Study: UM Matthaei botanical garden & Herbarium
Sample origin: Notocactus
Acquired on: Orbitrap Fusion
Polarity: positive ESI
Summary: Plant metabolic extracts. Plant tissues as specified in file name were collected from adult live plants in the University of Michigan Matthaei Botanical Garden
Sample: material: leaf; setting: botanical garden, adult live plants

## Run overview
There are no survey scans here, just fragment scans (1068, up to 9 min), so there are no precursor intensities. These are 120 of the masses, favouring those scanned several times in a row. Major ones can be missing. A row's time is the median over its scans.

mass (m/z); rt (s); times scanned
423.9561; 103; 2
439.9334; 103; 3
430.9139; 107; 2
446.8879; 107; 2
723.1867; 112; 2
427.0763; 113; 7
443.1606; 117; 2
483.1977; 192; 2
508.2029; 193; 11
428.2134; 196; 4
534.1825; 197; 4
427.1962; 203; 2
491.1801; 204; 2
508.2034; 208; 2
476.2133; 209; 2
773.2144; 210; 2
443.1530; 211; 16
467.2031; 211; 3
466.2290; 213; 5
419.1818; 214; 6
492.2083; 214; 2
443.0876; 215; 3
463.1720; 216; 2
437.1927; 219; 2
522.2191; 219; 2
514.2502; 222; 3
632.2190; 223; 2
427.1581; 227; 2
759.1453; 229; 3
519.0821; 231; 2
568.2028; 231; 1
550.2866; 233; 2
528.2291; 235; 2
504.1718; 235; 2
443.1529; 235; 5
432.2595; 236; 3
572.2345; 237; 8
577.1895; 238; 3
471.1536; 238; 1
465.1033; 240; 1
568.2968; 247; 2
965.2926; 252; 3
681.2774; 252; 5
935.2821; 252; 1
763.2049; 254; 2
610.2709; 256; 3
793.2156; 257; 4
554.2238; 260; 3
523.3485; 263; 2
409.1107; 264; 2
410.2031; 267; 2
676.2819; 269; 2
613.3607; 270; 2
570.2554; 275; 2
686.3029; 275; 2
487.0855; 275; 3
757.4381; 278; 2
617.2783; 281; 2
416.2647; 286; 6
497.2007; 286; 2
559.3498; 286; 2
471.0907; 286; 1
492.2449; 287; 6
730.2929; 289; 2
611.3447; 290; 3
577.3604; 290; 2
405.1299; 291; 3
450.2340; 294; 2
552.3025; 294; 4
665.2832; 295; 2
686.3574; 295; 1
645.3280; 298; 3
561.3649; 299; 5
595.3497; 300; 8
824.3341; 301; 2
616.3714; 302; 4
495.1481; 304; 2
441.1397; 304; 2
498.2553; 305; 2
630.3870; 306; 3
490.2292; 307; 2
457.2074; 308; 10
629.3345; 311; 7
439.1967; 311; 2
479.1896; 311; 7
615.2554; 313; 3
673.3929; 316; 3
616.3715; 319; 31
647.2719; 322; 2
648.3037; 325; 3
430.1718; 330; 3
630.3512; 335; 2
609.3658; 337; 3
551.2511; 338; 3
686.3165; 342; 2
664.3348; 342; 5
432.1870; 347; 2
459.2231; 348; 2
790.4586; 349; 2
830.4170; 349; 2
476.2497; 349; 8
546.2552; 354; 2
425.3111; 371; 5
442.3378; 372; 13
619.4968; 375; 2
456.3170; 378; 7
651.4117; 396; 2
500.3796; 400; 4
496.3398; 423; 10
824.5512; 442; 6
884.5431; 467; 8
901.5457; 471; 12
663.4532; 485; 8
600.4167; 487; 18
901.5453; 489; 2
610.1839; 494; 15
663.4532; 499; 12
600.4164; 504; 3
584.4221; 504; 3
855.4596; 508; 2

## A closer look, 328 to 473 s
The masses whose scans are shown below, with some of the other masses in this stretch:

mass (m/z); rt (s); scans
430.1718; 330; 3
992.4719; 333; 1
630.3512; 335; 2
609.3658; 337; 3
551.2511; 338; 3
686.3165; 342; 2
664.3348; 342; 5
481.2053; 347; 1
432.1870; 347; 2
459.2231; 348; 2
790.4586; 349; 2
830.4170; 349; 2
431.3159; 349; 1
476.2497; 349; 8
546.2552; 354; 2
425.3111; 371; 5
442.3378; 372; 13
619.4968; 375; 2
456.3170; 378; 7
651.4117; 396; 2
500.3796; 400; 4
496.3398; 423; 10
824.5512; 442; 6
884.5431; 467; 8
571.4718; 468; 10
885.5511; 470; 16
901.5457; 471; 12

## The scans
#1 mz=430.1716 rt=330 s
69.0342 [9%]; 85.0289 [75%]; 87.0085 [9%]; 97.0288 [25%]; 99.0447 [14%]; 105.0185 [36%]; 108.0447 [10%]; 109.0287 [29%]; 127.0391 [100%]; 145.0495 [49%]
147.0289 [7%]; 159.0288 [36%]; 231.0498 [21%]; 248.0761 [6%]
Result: [M+NH4]+ of C19H24O10; a weak lead is C=CCc1ccc(OC2OC(COC(=O)CC(=O)O)C(O)C(O)C2O)c(OC)c1 or something close to it.
Peaks: 69.0342 C4H5O+; 85.0289 C4H5O2+; 87.0085 C3H3O3+; 97.0288 C5H5O2+; 99.0447 C5H7O2+; 105.0185 C3H5O4+; 109.0287 C6H5O2+; 127.0391 C6H7O3+; 145.0495 C6H9O4+; 147.0289 C5H7O5+; 159.0288 C6H7O5+; 231.0498 C9H11O7+; 248.0761 C9H14NO7+
Structure candidates for C19H24O10 [M+NH4]+, most likely first: C=CCc1ccc(OC2OC(COC(=O)CC(=O)O)C(O)C(O)C2O)c(OC)c1, p=26%; other, p=74%

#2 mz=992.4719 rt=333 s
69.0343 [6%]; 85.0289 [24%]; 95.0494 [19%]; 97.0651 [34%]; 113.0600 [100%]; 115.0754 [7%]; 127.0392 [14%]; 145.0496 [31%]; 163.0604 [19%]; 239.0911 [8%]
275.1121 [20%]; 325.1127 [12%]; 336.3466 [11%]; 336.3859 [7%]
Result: Best ion formula, uncertain: C46H74NO22+.
Peaks: 69.0343 C4H5O+; 85.0289 C4H5O2+; 95.0494 C6H7O+; 97.0651 C6H9O+; 113.0600 C6H9O2+; 115.0754 C6H11O2+; 127.0392 C6H7O3+; 145.0496 C6H9O4+; 163.0604 C6H11O5+; 239.0911 C12H15O5+; 275.1121 C12H19O7+; 325.1127 C12H21O10+

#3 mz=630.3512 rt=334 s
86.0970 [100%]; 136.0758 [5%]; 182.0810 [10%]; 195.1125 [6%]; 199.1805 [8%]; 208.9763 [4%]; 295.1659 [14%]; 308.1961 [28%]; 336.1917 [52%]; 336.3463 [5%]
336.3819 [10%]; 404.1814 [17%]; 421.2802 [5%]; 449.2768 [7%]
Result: By mass alone: 136.0758 C8H10NO+, 86.0970 C5H12N+.

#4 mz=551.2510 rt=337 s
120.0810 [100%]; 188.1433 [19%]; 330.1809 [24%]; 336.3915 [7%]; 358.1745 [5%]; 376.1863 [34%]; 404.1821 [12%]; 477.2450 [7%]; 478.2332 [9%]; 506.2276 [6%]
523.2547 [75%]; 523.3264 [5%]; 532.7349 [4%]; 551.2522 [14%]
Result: Neutral losses: CO to 523.2547. By mass alone: 120.0810 C8H10N+.

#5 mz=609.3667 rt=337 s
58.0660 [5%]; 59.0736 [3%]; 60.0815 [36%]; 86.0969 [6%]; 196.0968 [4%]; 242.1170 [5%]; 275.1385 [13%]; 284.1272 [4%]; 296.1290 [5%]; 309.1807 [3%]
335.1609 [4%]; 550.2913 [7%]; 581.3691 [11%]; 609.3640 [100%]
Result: By mass alone: 86.0969 C5H12N+, 60.0815 C3H10N+.

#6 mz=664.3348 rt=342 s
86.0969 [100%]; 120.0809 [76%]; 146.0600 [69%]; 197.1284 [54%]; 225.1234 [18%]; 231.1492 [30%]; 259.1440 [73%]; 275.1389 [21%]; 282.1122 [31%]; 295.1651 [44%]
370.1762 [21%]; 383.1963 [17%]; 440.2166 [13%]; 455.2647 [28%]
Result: Composition C35H46N5O8+; not identified further.
Peaks: 86.0969 C5H12N+; 120.0809 C8H10N+; 146.0600 C9H8NO+; 197.1284 C10H17N2O2+; 225.1234 C11H17N2O3+; 231.1492 C14H19N2O+; 259.1440 C15H19N2O2+; 275.1389 C15H19N2O3+; 282.1122 C17H16NO3+; 295.1651 C15H23N2O4+; 370.1762 C20H24N3O4+; 383.1963 C22H27N2O4+

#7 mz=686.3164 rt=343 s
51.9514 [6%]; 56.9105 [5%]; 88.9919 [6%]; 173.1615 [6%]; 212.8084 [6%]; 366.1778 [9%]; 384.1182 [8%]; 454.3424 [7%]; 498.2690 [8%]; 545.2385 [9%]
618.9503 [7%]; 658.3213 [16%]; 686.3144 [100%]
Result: Composition C35H45N5NaO8+; not identified further. This ion alone may not settle the call.
Peaks: 658.3213 C34H45N5NaO7+ (loss of CO); 686.3144 C35H45N5NaO8+ (precursor)

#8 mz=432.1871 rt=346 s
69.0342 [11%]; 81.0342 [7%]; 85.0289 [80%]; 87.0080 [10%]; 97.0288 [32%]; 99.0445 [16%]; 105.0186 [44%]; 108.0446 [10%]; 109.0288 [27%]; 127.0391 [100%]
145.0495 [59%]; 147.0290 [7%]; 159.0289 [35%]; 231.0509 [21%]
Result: Level 2: C19H26O10 | [M+NH4]+ | Cc1cc(OC2OC(COC(=O)CC(=O)O)C(O)C(O)C2O)c(C(C)C)cc1O Regioisomers cannot be ruled out by MS2.
Peaks: 69.0342 C4H5O+; 81.0342 C5H5O+; 85.0289 C4H5O2+; 87.0080 C3H3O3+; 97.0288 C5H5O2+; 99.0445 C5H7O2+; 105.0186 C3H5O4+; 108.0446 C6H6NO+; 109.0288 C6H5O2+; 127.0391 C6H7O3+; 145.0495 C6H9O4+; 147.0290 C5H7O5+; 159.0289 C6H7O5+; 231.0509 C9H11O7+

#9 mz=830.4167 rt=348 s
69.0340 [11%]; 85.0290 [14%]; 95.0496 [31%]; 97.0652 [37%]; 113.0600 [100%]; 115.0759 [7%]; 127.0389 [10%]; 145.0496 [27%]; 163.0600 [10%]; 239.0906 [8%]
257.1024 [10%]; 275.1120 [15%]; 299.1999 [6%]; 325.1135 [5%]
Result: Ion C40H64NO17+, likely [M+NH4]+ of C40H60O17; structure open.
Peaks: 69.0340 C4H5O+; 85.0290 C4H5O2+; 95.0496 C6H7O+; 97.0652 C6H9O+; 113.0600 C6H9O2+; 115.0759 C6H11O2+; 127.0389 C6H7O3+; 145.0496 C6H9O4+; 163.0600 C6H11O5+; 239.0906 C12H15O5+; 257.1024 C12H17O6+; 275.1120 C12H19O7+; 299.1999 C20H27O2+; 325.1135 C12H21O10+

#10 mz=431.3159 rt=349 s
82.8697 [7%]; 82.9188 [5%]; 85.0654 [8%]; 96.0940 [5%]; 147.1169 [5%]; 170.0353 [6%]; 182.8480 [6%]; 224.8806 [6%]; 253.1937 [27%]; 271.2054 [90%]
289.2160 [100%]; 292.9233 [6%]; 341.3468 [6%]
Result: Ion C27H43O4+, likely [M+H]+ of C27H42O4; structure open.
Peaks: 85.0654 C5H9O+; 147.1169 C11H15+; 271.2054 C19H27O+; 289.2160 C19H29O2+
Structure candidates for C27H42O4 [M+H]+, most likely first: 1beta-Hydroxycrabbogenin, C=C1CCC2(OC1)OC1CC3C4CCC5CC(O)CC(O)C5(C)C4CCC3(C)C1C2C, p=10%; CC1C2C(CC3C4CCC5CC(O)CCC5(C)C4C=CC32C)OC12CCC(C)(O)CO2, p=3%; other, p=87%

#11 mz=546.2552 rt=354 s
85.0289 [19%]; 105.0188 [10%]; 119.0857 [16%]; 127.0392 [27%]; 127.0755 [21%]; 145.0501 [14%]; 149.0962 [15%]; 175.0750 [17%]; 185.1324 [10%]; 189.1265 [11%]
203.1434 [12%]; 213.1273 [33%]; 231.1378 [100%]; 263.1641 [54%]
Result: Ion C25H40NO12+, likely [M+NH4]+ of C25H36O12; structure open.
Peaks: 85.0289 C4H5O2+; 105.0188 C3H5O4+; 119.0857 C9H11+; 127.0392 C6H7O3+; 127.0755 C7H11O2+; 145.0501 C6H9O4+; 149.0962 C10H13O+; 175.0750 C11H11O2+; 185.1324 C14H17+; 203.1434 C14H19O+; 213.1273 C15H17O+; 231.1378 C15H19O2+; 263.1641 C16H23O3+

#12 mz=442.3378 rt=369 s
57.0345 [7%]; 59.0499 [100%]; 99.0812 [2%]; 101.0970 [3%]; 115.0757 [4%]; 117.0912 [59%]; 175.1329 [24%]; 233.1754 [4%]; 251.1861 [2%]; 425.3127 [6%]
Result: Likely PPG (7), CC(O)COC(C)COC(C)COC(C)COC(C)COC(C)COC(C)CO (C21H44O8, [M+NH4]+).
Peaks: 57.0345 C3H5O+; 59.0499 C3H7O+; 117.0912 C6H13O2+; 175.1329 C9H19O3+; 233.1754 C12H25O4+; 425.3127 C21H45O8+ (loss of NH3)
Structure candidates for C21H44O8 [M+NH4]+, most likely first: PPG (7), CC(O)COC(C)COC(C)COC(C)COC(C)COC(C)COC(C)CO, p=86%; CC(O)COCC(C)OCC(C)OCC(C)OCC(C)OCC(C)OCC(C)O, p=3%; other, p=11%

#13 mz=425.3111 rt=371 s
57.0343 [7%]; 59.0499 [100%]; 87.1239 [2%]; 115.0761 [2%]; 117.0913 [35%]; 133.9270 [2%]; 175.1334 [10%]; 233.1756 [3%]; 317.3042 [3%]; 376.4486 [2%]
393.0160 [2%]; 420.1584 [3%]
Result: Elutes with scan 12, and the two masses fit one molecule, C21H44O8, as [M+NH4]+ there and [M+H]+ here. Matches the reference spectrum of PPG (7). Formula C21H44O8, ion [M+H]+, structure CC(O)COC(C)COC(C)COC(C)COC(C)COC(C)COC(C)CO. A positional isomer or stereoisomer could give the same spectrum.
Peaks: 57.0343 C3H5O+; 59.0499 C3H7O+; 115.0761 C6H11O2+; 117.0913 C6H13O2+; 175.1334 C9H19O3+; 233.1756 C12H25O4+

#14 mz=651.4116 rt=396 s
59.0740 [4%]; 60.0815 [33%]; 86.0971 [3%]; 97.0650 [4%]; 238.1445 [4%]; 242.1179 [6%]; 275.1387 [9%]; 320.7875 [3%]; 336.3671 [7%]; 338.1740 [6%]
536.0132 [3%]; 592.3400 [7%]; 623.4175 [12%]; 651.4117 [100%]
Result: Neutral losses: CO to 623.4175, C3H9N to 592.3400. By mass alone: 97.0650 C6H9O+, 86.0971 C5H12N+, 60.0815 C3H10N+.

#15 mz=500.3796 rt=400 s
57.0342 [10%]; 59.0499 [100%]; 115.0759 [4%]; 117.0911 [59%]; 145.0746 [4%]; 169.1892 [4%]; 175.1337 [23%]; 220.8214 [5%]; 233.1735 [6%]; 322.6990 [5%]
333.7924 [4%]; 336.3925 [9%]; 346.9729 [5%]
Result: Likely PPG (8), CC(O)COC(C)COC(C)COC(C)COC(C)COC(C)COC(C)COC(C)CO (C24H50O9, [M+NH4]+).
Peaks: 57.0342 C3H5O+; 59.0499 C3H7O+; 117.0911 C6H13O2+; 175.1337 C9H19O3+
Structure candidates for C24H50O9 [M+NH4]+, most likely first: PPG (8), CC(O)COC(C)COC(C)COC(C)COC(C)COC(C)COC(C)COC(C)CO, p=71%; CC(O)COC(C)COC(C)COC(C)COCC(C)OCC(C)OCC(C)OCC(C)O, p=6%; other, p=23%

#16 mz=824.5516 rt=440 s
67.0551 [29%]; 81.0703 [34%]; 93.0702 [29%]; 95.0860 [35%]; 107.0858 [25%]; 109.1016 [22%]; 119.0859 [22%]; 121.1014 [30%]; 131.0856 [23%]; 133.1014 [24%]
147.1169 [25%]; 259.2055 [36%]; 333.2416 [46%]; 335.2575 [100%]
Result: By mass alone: 147.1169 C11H15+, 133.1014 C10H13+, 131.0856 C10H11+, 121.1014 C9H13+, 119.0859 C9H11+, 109.1016 C8H13+, 107.0858 C8H11+, 95.0860 C7H11+, 93.0702 C7H9+, 81.0703 C6H9+, 67.0551 C5H7+.

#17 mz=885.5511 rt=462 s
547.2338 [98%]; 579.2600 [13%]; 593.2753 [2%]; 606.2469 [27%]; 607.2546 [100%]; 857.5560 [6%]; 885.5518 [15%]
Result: [M+H]+ of C55H72N4O6; a weak lead is Pheophytin-b, C=Cc1c(C)c2cc3nc(c4c5[nH]c(cc6nc(cc1[nH]2)C(C=O)=C6CC)c(C)c5C(=O)C4C(=O)OC)C(CCC(=O)OCC=C(C)CCCC(C)CCCC(C)CCCC(C)C)C3C or something close to it.
Peaks: 547.2338 C33H31N4O4+; 579.2600 C34H35N4O5+; 606.2469 C35H34N4O6+•; 607.2546 C35H35N4O6+; 857.5560 C54H73N4O5+ (loss of CO); 885.5518 C55H73N4O6+ (precursor)

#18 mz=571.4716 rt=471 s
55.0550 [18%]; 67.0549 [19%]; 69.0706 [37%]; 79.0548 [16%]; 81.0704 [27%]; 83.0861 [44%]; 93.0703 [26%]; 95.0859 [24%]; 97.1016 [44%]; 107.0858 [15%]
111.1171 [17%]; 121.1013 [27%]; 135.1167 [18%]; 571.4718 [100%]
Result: Best ion formula, uncertain: C37H63O4+.
Peaks: 55.0550 C4H7+; 67.0549 C5H7+; 69.0706 C5H9+; 79.0548 C6H7+; 81.0704 C6H9+; 83.0861 C6H11+; 93.0703 C7H9+; 95.0859 C7H11+; 97.1016 C7H13+; 107.0858 C8H11+; 111.1171 C8H15+; 121.1013 C9H13+; 135.1167 C10H15+; 571.4718 C37H63O4+ (precursor)

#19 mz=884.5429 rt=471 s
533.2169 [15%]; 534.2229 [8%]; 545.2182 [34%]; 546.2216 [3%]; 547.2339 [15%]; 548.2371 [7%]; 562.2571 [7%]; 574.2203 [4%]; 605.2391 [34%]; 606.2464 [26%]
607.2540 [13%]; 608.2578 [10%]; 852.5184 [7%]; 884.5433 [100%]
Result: Best ion formula, uncertain: C55H71N4O6+. The selected precursor is its M+1 isotope peak.

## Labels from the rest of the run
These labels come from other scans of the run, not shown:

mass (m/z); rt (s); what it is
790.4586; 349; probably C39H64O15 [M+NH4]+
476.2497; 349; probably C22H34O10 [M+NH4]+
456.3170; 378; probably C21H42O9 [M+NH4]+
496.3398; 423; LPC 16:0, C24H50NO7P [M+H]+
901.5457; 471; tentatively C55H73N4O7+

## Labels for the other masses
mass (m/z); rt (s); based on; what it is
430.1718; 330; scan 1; tentatively C=CCc1ccc(OC2OC(COC(=O)CC(=O)O)C(O)C(O)C2O)c(OC)c1 or an isomer, C19H24O10 [M+NH4]+
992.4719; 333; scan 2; tentatively C46H74NO22+
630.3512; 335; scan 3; no label
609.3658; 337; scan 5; no label
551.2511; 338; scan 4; no label
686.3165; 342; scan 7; probably C35H45N5NaO8+
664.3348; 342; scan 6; C35H46N5O8+
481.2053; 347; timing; probably [M+Na]+ of the molecule that gives 476.2497 (C22H34O10)
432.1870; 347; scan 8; putatively Cc1cc(OC2OC(COC(=O)CC(=O)O)C(O)C(O)C2O)c(C(C)C)cc1O or an isomer, C19H26O10 [M+NH4]+
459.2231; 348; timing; probably [M+H]+ of the molecule that gives 476.2497 (C22H34O10)
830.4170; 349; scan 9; probably C40H60O17 [M+NH4]+
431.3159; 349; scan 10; probably C27H42O4 [M+H]+
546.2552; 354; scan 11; probably C25H36O12 [M+NH4]+
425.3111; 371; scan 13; putatively PPG (7), C21H44O8 [M+H]+, usually a lab contaminant
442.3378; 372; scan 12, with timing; probably [M+NH4]+ of the molecule that gives 425.3111 (putatively PPG (7)), usually a lab contaminant
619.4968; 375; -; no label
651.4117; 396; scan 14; no label
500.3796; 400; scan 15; likely PPG (8), C24H50O9 [M+NH4]+, usually a lab contaminant
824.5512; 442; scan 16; no label
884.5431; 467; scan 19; perhaps an isotope peak of C55H71N4O6+
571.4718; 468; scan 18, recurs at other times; tentatively C37H63O4+ (perhaps background, or a peak's tail)
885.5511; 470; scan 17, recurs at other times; tentatively Pheophytin-b or an isomer, C55H72N4O6 [M+H]+ (perhaps background, or a peak's tail)

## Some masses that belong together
- At 349 s, 3 masses probably come from one molecule, C22H34O10: 476.2497 [M+NH4]+, 459.2231 [M+H]+ and 481.2053 [M+Na]+.
- At 371 s, 2 masses probably come from one molecule, putatively PPG (7) (C21H44O8), usually a lab contaminant: 425.3111 [M+H]+ and 442.3378 [M+NH4]+.